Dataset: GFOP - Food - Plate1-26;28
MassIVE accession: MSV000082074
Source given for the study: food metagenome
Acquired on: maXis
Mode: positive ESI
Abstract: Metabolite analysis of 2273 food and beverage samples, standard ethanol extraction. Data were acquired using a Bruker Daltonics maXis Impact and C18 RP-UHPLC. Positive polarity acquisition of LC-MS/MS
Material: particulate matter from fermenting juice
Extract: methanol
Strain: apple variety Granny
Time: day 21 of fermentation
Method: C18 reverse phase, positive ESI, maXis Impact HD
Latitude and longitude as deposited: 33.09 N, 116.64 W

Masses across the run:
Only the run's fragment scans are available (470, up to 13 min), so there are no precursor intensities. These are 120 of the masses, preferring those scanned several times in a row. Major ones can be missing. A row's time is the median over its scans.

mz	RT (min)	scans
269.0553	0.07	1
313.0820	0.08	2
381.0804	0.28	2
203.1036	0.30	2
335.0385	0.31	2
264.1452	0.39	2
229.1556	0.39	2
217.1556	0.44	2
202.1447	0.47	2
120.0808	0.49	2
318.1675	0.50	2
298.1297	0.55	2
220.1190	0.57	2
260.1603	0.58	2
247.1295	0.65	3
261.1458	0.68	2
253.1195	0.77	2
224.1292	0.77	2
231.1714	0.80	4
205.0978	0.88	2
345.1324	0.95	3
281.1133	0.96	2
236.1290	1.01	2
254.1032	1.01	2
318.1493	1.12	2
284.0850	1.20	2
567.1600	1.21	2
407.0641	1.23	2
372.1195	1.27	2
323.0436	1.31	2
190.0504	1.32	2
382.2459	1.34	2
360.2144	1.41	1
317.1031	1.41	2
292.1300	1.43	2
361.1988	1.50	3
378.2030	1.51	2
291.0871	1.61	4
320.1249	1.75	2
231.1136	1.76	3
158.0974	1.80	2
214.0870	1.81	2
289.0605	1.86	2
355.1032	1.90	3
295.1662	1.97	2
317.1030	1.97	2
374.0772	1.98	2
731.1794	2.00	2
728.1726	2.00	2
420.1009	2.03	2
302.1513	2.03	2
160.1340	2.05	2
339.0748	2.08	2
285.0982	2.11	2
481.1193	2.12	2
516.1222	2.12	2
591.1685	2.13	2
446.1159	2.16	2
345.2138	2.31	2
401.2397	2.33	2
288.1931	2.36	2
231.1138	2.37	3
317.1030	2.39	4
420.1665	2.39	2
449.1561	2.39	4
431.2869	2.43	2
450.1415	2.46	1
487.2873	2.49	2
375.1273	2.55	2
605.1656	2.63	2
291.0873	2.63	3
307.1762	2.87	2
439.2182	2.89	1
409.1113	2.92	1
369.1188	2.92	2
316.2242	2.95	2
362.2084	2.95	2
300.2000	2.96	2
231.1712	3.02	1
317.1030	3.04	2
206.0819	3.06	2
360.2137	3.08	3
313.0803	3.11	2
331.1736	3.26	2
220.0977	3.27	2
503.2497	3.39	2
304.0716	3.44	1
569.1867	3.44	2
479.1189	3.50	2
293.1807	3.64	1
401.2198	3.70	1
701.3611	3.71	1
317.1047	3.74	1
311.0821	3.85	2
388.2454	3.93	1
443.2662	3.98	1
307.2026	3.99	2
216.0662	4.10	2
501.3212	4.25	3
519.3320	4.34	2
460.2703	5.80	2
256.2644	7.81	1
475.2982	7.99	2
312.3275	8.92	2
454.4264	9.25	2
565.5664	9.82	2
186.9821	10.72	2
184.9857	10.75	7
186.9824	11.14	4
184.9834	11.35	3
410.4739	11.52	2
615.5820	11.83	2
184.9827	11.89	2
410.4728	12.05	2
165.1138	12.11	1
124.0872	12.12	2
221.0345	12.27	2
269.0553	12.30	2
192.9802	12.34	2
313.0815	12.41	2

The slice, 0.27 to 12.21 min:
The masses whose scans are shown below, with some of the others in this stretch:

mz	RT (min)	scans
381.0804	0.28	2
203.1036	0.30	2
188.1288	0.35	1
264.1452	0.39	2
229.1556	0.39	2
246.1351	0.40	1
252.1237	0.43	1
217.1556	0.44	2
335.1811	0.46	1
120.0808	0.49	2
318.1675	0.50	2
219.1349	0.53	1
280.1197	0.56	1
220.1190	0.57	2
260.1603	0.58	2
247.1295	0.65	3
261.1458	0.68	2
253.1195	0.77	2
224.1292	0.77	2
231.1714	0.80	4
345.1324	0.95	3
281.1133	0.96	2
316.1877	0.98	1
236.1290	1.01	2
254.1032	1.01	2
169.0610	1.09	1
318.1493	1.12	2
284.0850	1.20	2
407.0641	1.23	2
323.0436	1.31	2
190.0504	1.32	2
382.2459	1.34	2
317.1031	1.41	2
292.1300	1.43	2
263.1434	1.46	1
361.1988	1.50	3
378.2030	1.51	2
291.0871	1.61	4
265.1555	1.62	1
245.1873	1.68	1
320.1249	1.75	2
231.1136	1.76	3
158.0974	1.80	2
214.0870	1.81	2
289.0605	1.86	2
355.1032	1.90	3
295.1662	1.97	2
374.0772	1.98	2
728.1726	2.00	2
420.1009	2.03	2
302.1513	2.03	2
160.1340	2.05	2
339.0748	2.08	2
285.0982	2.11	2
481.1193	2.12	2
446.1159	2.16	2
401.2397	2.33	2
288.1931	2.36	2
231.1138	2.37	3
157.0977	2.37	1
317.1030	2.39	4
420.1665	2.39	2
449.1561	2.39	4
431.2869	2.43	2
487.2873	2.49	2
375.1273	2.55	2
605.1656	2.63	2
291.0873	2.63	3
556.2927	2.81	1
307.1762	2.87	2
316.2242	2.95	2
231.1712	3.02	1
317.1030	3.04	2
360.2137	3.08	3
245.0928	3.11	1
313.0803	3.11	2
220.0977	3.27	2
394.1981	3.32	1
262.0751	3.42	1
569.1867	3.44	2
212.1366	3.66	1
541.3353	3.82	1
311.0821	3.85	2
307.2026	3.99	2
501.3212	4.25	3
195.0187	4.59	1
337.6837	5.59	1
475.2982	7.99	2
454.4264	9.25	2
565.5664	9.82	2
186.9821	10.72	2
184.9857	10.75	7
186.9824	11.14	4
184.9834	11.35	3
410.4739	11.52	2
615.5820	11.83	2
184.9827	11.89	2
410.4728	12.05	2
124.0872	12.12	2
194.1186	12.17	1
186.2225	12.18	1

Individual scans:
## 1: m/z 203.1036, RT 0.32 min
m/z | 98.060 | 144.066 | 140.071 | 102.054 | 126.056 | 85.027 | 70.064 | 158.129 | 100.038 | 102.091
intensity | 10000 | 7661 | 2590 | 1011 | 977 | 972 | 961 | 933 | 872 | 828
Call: Ion formula C8H15N2O4+; adduct and structure open. Confidence 1.00.
Annotated peaks: 144.066 C6H10NO3+ (loss of C2H5NO) | 140.071 C7H10NO2+ (loss of CH5NO2) | 126.056 C6H8NO2+ (loss of C2H7NO2) | 102.091 C5H12NO+ | 102.054 C4H8NO2+ | 100.038 C4H6NO2+ | 98.060 C5H8NO+ | 70.064 C4H8N+

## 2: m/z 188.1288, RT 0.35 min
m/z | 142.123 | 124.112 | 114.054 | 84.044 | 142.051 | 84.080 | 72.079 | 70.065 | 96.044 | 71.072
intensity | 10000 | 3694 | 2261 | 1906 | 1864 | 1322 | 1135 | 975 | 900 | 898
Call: Ion C9H18NO3+, likely [M+H]+ of C9H17NO3; structure open. Confidence 0.93.
Ranked candidates for C9H17NO3 [M+H]+: CC(=O)C(C)NC(C(=O)O)C(C)C (in silico), p=0.11 | 1-(3-hydroxybutan-2-yl)pyrrolidine-2-carboxylic acid, CC(O)C(C)N1CCCC1C(=O)O, p=0.04 | none of these, p=0.85
Annotated peaks: 142.123 C8H16NO+ (loss of CH2O2) | 124.112 C8H14N+ (loss of CH2O2 + H2O) | 114.054 C5H8NO2+ (loss of C4H10O) | 96.044 C5H6NO+ | 84.080 C5H10N+ | 84.044 C4H6NO+ | 70.065 C4H8N+

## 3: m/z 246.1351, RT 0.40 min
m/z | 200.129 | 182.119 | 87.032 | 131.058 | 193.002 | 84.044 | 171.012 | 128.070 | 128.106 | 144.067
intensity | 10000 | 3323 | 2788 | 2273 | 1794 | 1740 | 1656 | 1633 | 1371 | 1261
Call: Ion formula C11H20NO5+; adduct and structure open. Confidence 0.94.
Annotated peaks: 200.129 C10H18NO3+ (loss of CH2O2) | 182.119 C10H16NO2+ (loss of CH2O2 + H2O) | 144.067 C6H10NO3+ | 128.106 C7H14NO+ | 128.070 C6H10NO2+ | 84.044 C4H6NO+

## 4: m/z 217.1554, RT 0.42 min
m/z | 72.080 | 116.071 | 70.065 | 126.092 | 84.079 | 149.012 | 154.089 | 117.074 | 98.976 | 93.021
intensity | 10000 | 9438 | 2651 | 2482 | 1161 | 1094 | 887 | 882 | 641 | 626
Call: Ion C10H21N2O3+, likely [M+H]+ of C10H20N2O3; structure open. Confidence 0.91.
Ranked candidates for C10H20N2O3 [M+H]+: Valylvaline, CC(C)C(N)C(=O)NC(C(=O)O)C(C)C, p=0.16 | none of these, p=0.84
Annotated peaks: 126.092 C7H12NO+ (loss of C3H9NO2) | 116.071 C5H10NO2+ | 72.080 C4H10N+ | 70.065 C4H8N+

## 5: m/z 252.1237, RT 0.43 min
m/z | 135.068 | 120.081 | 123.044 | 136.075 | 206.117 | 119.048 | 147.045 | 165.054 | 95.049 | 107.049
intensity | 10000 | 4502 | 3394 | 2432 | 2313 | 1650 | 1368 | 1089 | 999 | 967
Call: Ion C13H18NO4+, likely [M+H]+ of C13H17NO4; structure open. Confidence 0.97. Likely class: Carboxylic acids and derivatives.
Ranked candidates for C13H17NO4 [M+H]+: CC(=O)C(C)NC(Cc1ccc(O)cc1)C(=O)O (in silico), p=0.15 | O=C(O)C(Cc1ccc(O)cc1)NCC=CCO (in silico), p=0.03 | none of these, p=0.82
Annotated peaks: 206.117 C12H16NO2+ (loss of CH2O2) | 165.054 C9H9O3+ (loss of C4H9NO) | 147.045 C9H7O2+ | 136.075 C8H10NO+ | 135.068 C8H9NO+• | 123.044 C7H7O2+ | 120.081 C8H10N+ | 119.048 C8H7O+ | 107.049 C7H7O+ | 95.049 C6H7O+

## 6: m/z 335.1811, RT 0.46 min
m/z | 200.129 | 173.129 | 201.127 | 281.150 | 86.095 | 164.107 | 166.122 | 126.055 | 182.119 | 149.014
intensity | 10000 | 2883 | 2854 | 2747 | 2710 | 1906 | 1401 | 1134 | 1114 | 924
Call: Tentative formulas, best first: C14H27N2O7+, score 0.39. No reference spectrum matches.

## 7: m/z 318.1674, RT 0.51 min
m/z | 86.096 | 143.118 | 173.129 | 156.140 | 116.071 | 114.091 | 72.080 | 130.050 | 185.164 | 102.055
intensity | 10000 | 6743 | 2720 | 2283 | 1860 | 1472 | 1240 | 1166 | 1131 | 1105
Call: Ion C13H24N3O6+, likely [M+H]+ of C13H23N3O6; structure open. Confidence 0.93.
Annotated peaks: 185.164 C10H21N2O+ | 173.129 C8H17N2O2+ | 143.118 C7H15N2O+ | 130.050 C5H8NO3+ | 116.071 C5H10NO2+ | 114.091 C6H12NO+ | 102.055 C4H8NO2+ | 86.096 C5H12N+ | 72.080 C4H10N+

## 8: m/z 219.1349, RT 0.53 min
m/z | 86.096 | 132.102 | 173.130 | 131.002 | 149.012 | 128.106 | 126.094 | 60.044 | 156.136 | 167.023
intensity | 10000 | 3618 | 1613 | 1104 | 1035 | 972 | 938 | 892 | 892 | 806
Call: Ion C9H19N2O4+, likely [M+H]+ of C9H18N2O4; structure open. Confidence 0.96.
Annotated peaks: 132.102 C6H14NO2+ (loss of C3H5NO2) | 128.106 C7H14NO+ (loss of C2H5NO3) | 86.096 C5H12N+ | 60.044 C2H6NO+

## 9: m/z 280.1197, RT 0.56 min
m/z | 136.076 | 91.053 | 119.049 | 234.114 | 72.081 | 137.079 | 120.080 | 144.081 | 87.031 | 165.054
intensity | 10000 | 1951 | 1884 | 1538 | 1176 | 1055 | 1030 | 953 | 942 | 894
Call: Ion formula C14H18NO5+; adduct and structure open. Confidence 0.92. Likely class: Carboxylic acids and derivatives.
Annotated peaks: 234.114 C13H16NO3+ (loss of CH2O2) | 165.054 C9H9O3+ | 144.081 C10H10N+ | 136.076 C8H10NO+ | 120.080 C8H10N+ | 119.049 C8H7O+ | 91.053 C7H7+ | 72.081 C4H10N+

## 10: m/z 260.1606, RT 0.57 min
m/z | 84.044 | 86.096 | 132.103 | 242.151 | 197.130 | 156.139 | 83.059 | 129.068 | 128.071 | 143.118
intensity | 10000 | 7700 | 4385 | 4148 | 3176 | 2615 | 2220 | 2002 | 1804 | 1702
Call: Tentatively Gln-Leu, CC(C)CC(NC(=O)C(N)CCC(N)=O)C(=O)O or a related isomer (C11H21N3O4, [M+H]+). Confidence 0.52.
Annotated peaks: 242.151 C11H20N3O3+ (loss of H2O) | 197.130 C10H17N2O2+ (loss of CH5NO2) | 156.139 C9H18NO+ | 143.118 C7H15N2O+ | 132.103 C6H14NO2+ | 128.071 C6H10NO2+ | 86.096 C5H12N+ | 84.044 C4H6NO+

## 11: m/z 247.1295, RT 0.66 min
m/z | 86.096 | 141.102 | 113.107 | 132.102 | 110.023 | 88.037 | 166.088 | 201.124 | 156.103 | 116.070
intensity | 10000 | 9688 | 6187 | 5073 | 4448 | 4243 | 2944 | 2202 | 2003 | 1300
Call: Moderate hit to aspartylleucine, CC(C)CC(NC(=O)C(N)CC(=O)O)C(=O)O; C10H18N2O5 as [M+H]+. The formula is firmer than the structure.
Annotated peaks: 201.124 C9H17N2O3+ (loss of CH2O2) | 141.102 C7H13N2O+ | 132.102 C6H14NO2+ | 116.070 C5H10NO2+ | 113.107 C6H13N2+ | 110.023 C5H4NO2+ | 86.096 C5H12N+

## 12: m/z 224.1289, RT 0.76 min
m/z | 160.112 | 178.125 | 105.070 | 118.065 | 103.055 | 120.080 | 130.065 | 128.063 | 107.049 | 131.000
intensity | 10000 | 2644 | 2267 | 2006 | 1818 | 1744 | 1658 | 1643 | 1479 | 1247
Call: Ion formula C12H18NO3+; adduct and structure open. Confidence 1.00.
Annotated peaks: 160.112 C11H14N+ (loss of CH2O2 + H2O) | 130.065 C9H8N+ | 118.065 C8H8N+ | 107.049 C7H7O+ | 105.070 C8H9+ | 103.055 C8H7+

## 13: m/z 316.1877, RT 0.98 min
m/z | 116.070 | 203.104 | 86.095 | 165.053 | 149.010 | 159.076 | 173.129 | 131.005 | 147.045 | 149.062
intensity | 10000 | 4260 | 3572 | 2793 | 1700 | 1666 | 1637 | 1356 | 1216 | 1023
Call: Ion C14H26N3O5+, likely [M+H]+ of C14H25N3O5; structure open. Confidence 0.96.
Ranked candidates for C14H25N3O5 [M+H]+: Ile-Ser-Pro, CCC(C)C(N)C(=O)NC(CO)C(=O)N1CCCC1C(=O)O, p=0.06 | Leu-Ser-Pro, CC(C)CC(N)C(=O)NC(CO)C(=O)N1CCCC1C(=O)O, p=0.06 | none of these, p=0.88
Annotated peaks: 203.104 C8H15N2O4+ | 173.129 C8H17N2O2+ | 165.053 C7H7N3O2+• | 159.076 C6H11N2O3+ | 147.045 C9H7O2+ | 116.070 C5H10NO2+

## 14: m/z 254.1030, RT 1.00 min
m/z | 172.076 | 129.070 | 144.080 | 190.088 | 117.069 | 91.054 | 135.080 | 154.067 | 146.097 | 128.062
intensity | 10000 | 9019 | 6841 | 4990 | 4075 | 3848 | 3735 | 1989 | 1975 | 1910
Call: Ion C12H16NO5+, likely [M+H]+ of C12H15NO5; structure open. Confidence 0.99.
Annotated peaks: 172.076 C11H10NO+ | 146.097 C10H12N+ | 144.080 C10H10N+ | 135.080 C9H11O+ | 129.070 C10H9+ | 128.062 C10H8+• | 117.069 C9H9+ | 91.054 C7H7+

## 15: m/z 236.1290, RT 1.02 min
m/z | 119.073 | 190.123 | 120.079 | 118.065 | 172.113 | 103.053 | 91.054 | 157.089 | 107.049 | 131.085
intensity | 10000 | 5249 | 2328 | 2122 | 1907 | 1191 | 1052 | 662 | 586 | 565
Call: Ion C13H18NO3+, likely [M+H]+ of C13H17NO3; structure open. Confidence 0.94.
Ranked candidates for C13H17NO3 [M+H]+: CC(=O)C(C)NC(Cc1ccccc1)C(=O)O (in silico), p=0.19 | none of these, p=0.81
Annotated peaks: 190.123 C12H16NO+ (loss of CH2O2) | 172.113 C12H14N+ (loss of CH2O2 + H2O) | 131.085 C10H11+ | 119.073 C8H9N+• | 118.065 C8H8N+ | 107.049 C7H7O+ | 103.053 C8H7+ | 91.054 C7H7+

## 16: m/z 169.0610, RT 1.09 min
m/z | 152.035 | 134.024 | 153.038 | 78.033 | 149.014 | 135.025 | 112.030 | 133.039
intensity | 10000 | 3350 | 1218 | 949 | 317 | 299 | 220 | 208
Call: Ion formula C7H9N2O3+; adduct and structure open. Confidence 0.99.
Ranked candidates for C7H8N2O3 [M+H]+: 3-hydrazinyl-4-hydroxybenzoic acid, NNc1cc(C(=O)O)ccc1O, p=0.16 | 5-hydrazinyl-2-hydroxybenzoic acid, NNc1ccc(O)c(C(=O)O)c1, p=0.05 | NNc1c(O)cccc1C(=O)O (in silico), p=0.04 | 3-hydrazinyl-2-hydroxybenzoic acid, NNc1cccc(C(=O)O)c1O, p=0.04 | none of these, p=0.71
Annotated peaks: 152.035 C7H6NO3+ (loss of NH3) | 134.024 C7H4NO2+ (loss of H2O + NH3) | 78.033 C5H4N+ (loss of C2H5NO3)

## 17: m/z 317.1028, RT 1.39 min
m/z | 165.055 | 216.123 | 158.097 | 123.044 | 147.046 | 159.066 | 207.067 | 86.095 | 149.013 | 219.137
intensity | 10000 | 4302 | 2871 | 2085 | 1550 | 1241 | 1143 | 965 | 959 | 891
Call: Ion C17H17O6+, likely [M+H]+ of C17H16O6; structure open. This scan alone may not settle the call. Confidence 0.80.
Annotated peaks: 165.055 C9H9O3+ | 159.066 C7H11O4+ | 123.044 C7H7O2+

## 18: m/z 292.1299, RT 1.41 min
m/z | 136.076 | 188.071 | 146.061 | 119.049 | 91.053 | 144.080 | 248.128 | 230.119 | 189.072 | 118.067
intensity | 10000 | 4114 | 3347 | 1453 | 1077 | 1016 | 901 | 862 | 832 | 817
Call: Ion formula C14H18N3O4+; adduct and structure open. Confidence 0.99. Likely class: Carboxylic acids and derivatives.
Annotated peaks: 188.071 C11H10NO2+ | 146.061 C9H8NO+ | 136.076 C8H10NO+ | 119.049 C8H7O+

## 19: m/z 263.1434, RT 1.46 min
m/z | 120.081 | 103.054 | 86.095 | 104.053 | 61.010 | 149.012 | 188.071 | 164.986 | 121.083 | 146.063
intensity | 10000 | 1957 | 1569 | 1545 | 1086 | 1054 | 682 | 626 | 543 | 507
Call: Tentative composition C11H23N2O3S+. This spectrum alone may not be enough to confirm it. Confidence 0.66.
Ranked candidates for C11H22N2O3S [M+H]+: Leu-met, CSCCC(NC(=O)C(N)CC(C)C)C(=O)O, p=0.11 | H-Ile-Met-OH, CCC(C)C(N)C(=O)NC(CCSC)C(=O)O, p=0.04 | none of these, p=0.85
Annotated peaks: 146.063 C6H12NOS+ | 120.081 C8H10N+ | 104.053 C4H10NS+ | 103.054 C8H7+ | 61.010 C2H5S+

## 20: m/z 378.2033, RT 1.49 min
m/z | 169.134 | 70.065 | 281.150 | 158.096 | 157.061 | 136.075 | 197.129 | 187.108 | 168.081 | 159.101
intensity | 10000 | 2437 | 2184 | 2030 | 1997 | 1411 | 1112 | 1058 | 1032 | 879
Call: Tentatively Pro-Val-Tyr, CC(C)C(NC(=O)C1CCCN1)C(=O)NC(Cc1ccc(O)cc1)C(=O)O or a related isomer (C19H27N3O5, [M+H]+). Confidence 0.61.
Annotated peaks: 281.150 C14H21N2O4+ (loss of C5H7NO) | 197.129 C10H17N2O2+ | 187.108 C8H15N2O3+ | 169.134 C9H17N2O+ | 168.081 C12H10N+ | 158.096 C11H12N+ | 157.061 C6H9N2O3+ | 70.065 C4H8N+

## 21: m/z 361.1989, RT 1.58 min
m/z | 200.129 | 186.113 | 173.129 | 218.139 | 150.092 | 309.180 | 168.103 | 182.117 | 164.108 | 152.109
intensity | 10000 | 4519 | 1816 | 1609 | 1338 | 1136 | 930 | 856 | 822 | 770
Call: Ion formula C16H29N2O7+; adduct and structure open. Confidence 0.93.
Annotated peaks: 218.139 C10H20NO4+ | 200.129 C10H18NO3+ | 186.113 C9H16NO3+ | 182.117 C10H16NO2+ | 173.129 C8H17N2O2+ | 164.108 C10H14NO+ | 150.092 C9H12NO+

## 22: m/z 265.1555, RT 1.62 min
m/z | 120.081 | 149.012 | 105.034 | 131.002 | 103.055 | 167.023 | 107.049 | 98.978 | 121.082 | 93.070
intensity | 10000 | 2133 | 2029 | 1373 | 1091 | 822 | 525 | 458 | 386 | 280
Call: Ion C14H21N2O3+, likely [M+H]+ of C14H20N2O3; structure open. Confidence 0.99.
Annotated peaks: 120.081 C8H10N+ | 107.049 C7H7O+ | 105.034 C7H5O+ | 103.055 C8H7+

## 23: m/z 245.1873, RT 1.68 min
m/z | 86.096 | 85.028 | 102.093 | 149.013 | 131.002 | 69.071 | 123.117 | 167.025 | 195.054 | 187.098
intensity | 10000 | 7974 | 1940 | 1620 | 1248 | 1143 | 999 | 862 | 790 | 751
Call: Ion C12H25N2O3+, likely [M+H]+ of C12H24N2O3; structure open. Confidence 0.84. Likely class: Carboxylic acids and derivatives. This scan alone may not settle the call.
Ranked candidates for C12H24N2O3 [M+H]+: Leucylleucine, CC(C)CC(N)C(=O)NC(CC(C)C)C(=O)O, p=0.08 | H-Leu-Ile-OH, CCC(C)C(NC(=O)C(N)CC(C)C)C(=O)O, p=0.06 | none of these, p=0.86
Annotated peaks: 123.117 C9H15+ | 86.096 C5H12N+ | 85.028 C4H5O2+

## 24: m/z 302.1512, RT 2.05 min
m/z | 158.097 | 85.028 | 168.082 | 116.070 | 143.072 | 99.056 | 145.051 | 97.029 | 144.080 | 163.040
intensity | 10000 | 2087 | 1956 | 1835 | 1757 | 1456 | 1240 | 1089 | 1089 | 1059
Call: Ion C16H20N3O3+, likely [M+H]+ of C16H19N3O3; structure open. Confidence 0.94.
Ranked candidates for C16H19N3O3 [M+H]+: CC(NC(=O)C1Cc2c([nH]c3ccccc23)C(C)N1)C(=O)O (in silico), p=0.19 | none of these, p=0.81
Annotated peaks: 163.040 C9H7O3+ | 158.097 C11H12N+ | 145.051 C9H7NO+• | 116.070 C5H10NO2+ | 99.056 C4H7N2O+ | 97.029 C5H5O2+ | 85.028 C4H5O2+

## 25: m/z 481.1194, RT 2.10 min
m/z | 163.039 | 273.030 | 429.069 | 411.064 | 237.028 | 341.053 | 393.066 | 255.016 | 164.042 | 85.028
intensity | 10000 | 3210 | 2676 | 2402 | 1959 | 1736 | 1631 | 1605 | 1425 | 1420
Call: Low-mass fragments fit 85.028 C4H5O2+. No formula scored well. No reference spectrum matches.

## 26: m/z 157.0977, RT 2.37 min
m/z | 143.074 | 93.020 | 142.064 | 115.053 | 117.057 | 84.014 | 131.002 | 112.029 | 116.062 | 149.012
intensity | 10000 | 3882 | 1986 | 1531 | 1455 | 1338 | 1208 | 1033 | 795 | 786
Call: No formula scored well. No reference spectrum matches.

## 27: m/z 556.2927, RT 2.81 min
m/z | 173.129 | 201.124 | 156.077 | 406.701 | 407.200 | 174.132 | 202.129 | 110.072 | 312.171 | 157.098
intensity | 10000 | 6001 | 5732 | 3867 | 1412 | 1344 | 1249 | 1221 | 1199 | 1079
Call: No formula scored well. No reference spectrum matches.

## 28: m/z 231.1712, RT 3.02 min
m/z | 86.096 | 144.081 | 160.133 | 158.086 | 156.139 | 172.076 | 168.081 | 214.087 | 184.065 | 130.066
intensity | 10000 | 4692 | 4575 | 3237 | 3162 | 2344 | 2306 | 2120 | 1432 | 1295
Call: Ion C11H23N2O3+, likely [M+H]+ of C11H22N2O3; structure open. Much of the strong signal is not assigned to this ion.

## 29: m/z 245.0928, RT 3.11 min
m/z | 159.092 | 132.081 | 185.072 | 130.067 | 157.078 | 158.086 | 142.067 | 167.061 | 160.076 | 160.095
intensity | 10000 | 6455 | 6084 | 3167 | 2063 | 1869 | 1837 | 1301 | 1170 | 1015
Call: Ion formula C13H13N2O3+; adduct and structure open. This scan alone may not settle the call. Confidence 0.98.
Ranked candidates for C13H12N2O3 [M+H]+: O=C(O)CC(=O)NC=Cc1c[nH]c2ccccc12 (in silico), p=0.09 | 4-(1H-indol-3-yl)-2-oxopyrrolidine-3-carboxylic acid, O=C(O)C1C(=O)NCC1c1c[nH]c2ccccc12, p=0.07 | none of these, p=0.84
Annotated peaks: 167.061 C11H7N2+ (loss of C2H6O3) | 160.076 C10H10NO+ (loss of C3H3NO2) | 159.092 C10H11N2+ (loss of C3H2O3) | 132.081 C9H10N+

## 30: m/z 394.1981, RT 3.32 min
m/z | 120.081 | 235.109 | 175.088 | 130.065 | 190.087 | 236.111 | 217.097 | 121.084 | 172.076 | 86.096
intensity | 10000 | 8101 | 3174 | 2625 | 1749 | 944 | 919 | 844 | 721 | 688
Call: Ion C19H28N3O6+, likely [M+H]+ of C19H27N3O6; structure open. Confidence 0.98. Likely class: Polypeptides.
Annotated peaks: 235.109 C12H15N2O3+ | 217.097 C12H13N2O2+ | 190.087 C11H12NO2+ | 172.076 C11H10NO+ | 130.065 C9H8N+ | 120.081 C8H10N+ | 86.096 C5H12N+

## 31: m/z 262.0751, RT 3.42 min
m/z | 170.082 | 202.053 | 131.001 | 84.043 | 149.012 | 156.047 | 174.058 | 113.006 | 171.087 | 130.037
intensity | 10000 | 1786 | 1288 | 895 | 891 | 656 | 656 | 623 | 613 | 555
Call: Mass differences fit C2H4O2 to 202.053. Low-mass fragments fit 170.082 C8H12NO3+. Tentative formulas, best first: C10H16NO5S+, score 0.32. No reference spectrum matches.

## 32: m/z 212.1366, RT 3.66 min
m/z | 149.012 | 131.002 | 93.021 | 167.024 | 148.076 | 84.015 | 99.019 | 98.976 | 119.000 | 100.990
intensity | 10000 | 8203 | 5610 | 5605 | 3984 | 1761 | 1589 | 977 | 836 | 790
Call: No formula scored well. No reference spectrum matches.

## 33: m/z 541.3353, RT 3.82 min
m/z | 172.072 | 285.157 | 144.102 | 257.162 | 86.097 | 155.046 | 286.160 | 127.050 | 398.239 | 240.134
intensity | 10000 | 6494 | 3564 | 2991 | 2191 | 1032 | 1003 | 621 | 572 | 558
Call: Tentative composition C25H45N6O7+. Confidence 0.78.
Annotated peaks: 398.239 C18H32N5O5+ | 285.157 C12H21N4O4+ | 240.134 C11H18N3O3+ | 172.072 C6H10N3O3+ | 144.102 C7H14NO2+ | 127.050 C5H7N2O2+ | 86.097 C5H12N+

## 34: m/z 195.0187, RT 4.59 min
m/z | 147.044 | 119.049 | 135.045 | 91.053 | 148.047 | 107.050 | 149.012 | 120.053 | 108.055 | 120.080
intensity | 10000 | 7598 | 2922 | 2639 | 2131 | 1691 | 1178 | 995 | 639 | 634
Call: Mass differences fit CH2O2 to 149.012. No formula scored well. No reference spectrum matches.

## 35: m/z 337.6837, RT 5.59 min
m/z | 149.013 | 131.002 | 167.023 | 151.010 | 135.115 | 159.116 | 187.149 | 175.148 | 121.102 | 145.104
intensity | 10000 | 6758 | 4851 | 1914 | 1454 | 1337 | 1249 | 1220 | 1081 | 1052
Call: Low-mass fragments fit 121.102 C9H13+. No formula scored well. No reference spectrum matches.

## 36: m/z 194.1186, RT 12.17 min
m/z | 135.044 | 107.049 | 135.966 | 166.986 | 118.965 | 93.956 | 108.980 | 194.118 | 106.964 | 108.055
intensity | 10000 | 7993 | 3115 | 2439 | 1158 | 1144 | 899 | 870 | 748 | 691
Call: Tentative composition C11H16NO2+. This scan alone may not settle the call. Confidence 0.77.
Annotated peaks: 194.118 precursor | 135.044 C8H7O2+ (loss of C3H9N) | 107.049 C7H7O+ (loss of C4H9NO)

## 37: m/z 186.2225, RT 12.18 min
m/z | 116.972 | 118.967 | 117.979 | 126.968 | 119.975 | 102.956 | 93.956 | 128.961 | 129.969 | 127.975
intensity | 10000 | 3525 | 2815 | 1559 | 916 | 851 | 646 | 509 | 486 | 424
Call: Tentative composition C12H28N+. This spectrum alone may not be enough to confirm it. Much of the strong signal is not assigned to this ion.

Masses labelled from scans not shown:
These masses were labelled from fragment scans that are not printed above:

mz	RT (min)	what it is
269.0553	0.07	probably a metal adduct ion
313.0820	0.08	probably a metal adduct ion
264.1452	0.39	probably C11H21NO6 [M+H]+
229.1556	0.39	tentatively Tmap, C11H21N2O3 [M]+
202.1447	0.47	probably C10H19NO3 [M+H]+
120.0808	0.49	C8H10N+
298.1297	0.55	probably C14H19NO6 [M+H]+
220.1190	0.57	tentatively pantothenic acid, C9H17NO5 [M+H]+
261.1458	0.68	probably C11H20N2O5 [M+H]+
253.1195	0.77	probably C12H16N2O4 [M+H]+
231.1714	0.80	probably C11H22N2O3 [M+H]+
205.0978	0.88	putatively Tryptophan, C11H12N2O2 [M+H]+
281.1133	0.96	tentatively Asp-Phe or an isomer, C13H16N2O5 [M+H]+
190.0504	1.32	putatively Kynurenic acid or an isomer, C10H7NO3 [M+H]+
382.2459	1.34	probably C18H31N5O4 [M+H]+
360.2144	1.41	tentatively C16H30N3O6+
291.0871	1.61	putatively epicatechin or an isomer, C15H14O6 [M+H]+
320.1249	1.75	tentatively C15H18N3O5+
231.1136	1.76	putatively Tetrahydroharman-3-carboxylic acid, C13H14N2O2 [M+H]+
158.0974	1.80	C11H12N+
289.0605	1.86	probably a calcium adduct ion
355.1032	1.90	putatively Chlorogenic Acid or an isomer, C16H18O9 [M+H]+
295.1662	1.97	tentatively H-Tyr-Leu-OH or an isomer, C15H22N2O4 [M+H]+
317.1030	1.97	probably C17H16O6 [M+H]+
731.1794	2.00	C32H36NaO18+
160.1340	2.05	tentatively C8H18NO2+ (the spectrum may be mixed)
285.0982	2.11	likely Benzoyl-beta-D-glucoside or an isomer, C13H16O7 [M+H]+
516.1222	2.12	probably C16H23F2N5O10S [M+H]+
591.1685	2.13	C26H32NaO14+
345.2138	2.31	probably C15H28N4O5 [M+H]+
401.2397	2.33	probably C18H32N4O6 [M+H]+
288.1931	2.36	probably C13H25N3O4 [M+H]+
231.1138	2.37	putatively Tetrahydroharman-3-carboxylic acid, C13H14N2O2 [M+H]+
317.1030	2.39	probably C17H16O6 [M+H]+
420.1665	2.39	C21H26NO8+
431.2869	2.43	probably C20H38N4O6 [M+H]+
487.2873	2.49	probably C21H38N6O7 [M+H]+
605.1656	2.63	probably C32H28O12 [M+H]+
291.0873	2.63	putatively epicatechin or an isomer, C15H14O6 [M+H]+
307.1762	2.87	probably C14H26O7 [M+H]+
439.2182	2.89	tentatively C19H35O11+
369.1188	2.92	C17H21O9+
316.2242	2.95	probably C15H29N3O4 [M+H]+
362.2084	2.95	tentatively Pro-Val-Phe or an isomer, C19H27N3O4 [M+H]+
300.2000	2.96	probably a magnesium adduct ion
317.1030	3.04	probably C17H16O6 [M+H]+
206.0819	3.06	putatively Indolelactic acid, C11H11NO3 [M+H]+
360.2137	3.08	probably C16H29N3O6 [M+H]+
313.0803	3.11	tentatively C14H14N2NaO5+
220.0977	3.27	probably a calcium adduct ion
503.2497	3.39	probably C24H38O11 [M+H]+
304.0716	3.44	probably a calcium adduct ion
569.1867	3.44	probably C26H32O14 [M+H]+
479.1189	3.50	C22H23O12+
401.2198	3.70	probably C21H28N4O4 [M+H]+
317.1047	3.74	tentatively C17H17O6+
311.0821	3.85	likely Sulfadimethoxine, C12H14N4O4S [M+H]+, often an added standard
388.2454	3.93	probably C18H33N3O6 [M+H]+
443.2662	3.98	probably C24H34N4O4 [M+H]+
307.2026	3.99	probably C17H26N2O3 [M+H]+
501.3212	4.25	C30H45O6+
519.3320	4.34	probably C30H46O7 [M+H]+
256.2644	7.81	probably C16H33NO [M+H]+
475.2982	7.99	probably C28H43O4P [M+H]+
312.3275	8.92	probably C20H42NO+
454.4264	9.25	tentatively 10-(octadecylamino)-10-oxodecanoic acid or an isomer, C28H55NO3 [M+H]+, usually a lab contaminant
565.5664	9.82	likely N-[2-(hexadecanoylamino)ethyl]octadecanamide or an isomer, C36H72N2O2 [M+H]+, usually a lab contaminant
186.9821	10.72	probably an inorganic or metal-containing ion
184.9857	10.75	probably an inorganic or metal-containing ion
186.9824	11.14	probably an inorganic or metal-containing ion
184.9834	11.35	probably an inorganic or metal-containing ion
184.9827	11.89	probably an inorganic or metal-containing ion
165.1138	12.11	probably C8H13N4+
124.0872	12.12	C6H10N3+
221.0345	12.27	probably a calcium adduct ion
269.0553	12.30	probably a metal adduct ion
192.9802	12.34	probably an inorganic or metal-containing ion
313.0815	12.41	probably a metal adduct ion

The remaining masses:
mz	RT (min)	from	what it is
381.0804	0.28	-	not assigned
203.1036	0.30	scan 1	C8H15N2O4+
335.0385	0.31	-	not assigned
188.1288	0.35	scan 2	probably C9H17NO3 [M+H]+
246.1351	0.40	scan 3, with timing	probably [M+H-H2O]+ of the molecule that gives 264.1452 (C11H21NO6)
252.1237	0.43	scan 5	probably C13H17NO4 [M+H]+
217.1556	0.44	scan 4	probably C10H20N2O3 [M+H]+
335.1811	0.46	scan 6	not assigned
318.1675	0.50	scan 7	probably C13H23N3O6 [M+H]+
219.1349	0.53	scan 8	probably C9H18N2O4 [M+H]+
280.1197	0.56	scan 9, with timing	probably [M+H-H2O]+ of the molecule that gives 298.1297 (C14H19NO6)
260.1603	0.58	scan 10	tentatively Gln-Leu or an isomer, C11H21N3O4 [M+H]+
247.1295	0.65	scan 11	tentatively aspartylleucine or an isomer, C10H18N2O5 [M+H]+
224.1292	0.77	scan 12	C12H18NO3+
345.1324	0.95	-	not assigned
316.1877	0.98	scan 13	probably C14H25N3O5 [M+H]+
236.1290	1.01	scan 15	probably C13H17NO3 [M+H]+
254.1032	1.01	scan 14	probably C12H15NO5 [M+H]+
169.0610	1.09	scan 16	C7H9N2O3+
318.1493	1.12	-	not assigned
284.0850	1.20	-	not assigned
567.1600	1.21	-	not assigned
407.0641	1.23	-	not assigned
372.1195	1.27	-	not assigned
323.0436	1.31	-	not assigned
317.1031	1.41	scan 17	probably C17H16O6 [M+H]+
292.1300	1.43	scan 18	C14H18N3O4+
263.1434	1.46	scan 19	tentatively C11H23N2O3S+
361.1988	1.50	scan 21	C16H29N2O7+
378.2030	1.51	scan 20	tentatively Pro-Val-Tyr or an isomer, C19H27N3O5 [M+H]+
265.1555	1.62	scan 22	probably C14H20N2O3 [M+H]+
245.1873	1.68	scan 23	probably C12H24N2O3 [M+H]+
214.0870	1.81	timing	probably [M+H-NH3]+ of the molecule that gives 231.1136 (putatively Tetrahydroharman-3-carboxylic acid)
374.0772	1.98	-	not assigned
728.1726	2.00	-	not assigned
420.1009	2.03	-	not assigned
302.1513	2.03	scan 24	probably C16H19N3O3 [M+H]+
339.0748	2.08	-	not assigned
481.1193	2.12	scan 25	not assigned
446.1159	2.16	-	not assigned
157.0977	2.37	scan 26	not assigned
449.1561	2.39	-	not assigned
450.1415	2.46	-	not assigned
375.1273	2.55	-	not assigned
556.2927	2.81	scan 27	not assigned
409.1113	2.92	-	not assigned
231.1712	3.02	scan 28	probably C11H22N2O3 [M+H]+ (the spectrum may be mixed)
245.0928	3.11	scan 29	probably C13H13N2O3+
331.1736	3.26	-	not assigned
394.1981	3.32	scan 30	probably C19H27N3O6 [M+H]+
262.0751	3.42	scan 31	not assigned
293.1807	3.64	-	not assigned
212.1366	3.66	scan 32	not assigned
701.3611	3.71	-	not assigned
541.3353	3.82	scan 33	tentatively C25H45N6O7+
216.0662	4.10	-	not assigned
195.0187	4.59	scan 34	not assigned
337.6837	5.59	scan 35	not assigned
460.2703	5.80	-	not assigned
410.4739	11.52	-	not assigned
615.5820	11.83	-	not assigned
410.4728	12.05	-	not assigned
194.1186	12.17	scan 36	tentatively C11H16NO2+
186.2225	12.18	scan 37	tentatively C12H28N+ (the spectrum may be mixed)

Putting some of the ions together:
- At 0.39 min, 2 masses probably come from one molecule, C11H21NO6: 264.1452 [M+H]+ and 246.1351 [M+H-H2O]+.
- At 0.55 min, 2 masses probably come from one molecule, C14H19NO6: 298.1297 [M+H]+ and 280.1197 [M+H-H2O]+.
- At 1.76 min, 2 masses probably come from one molecule, putatively Tetrahydroharman-3-carboxylic acid (C13H14N2O2): 231.1136 [M+H]+ and 214.0870 [M+H-NH3]+.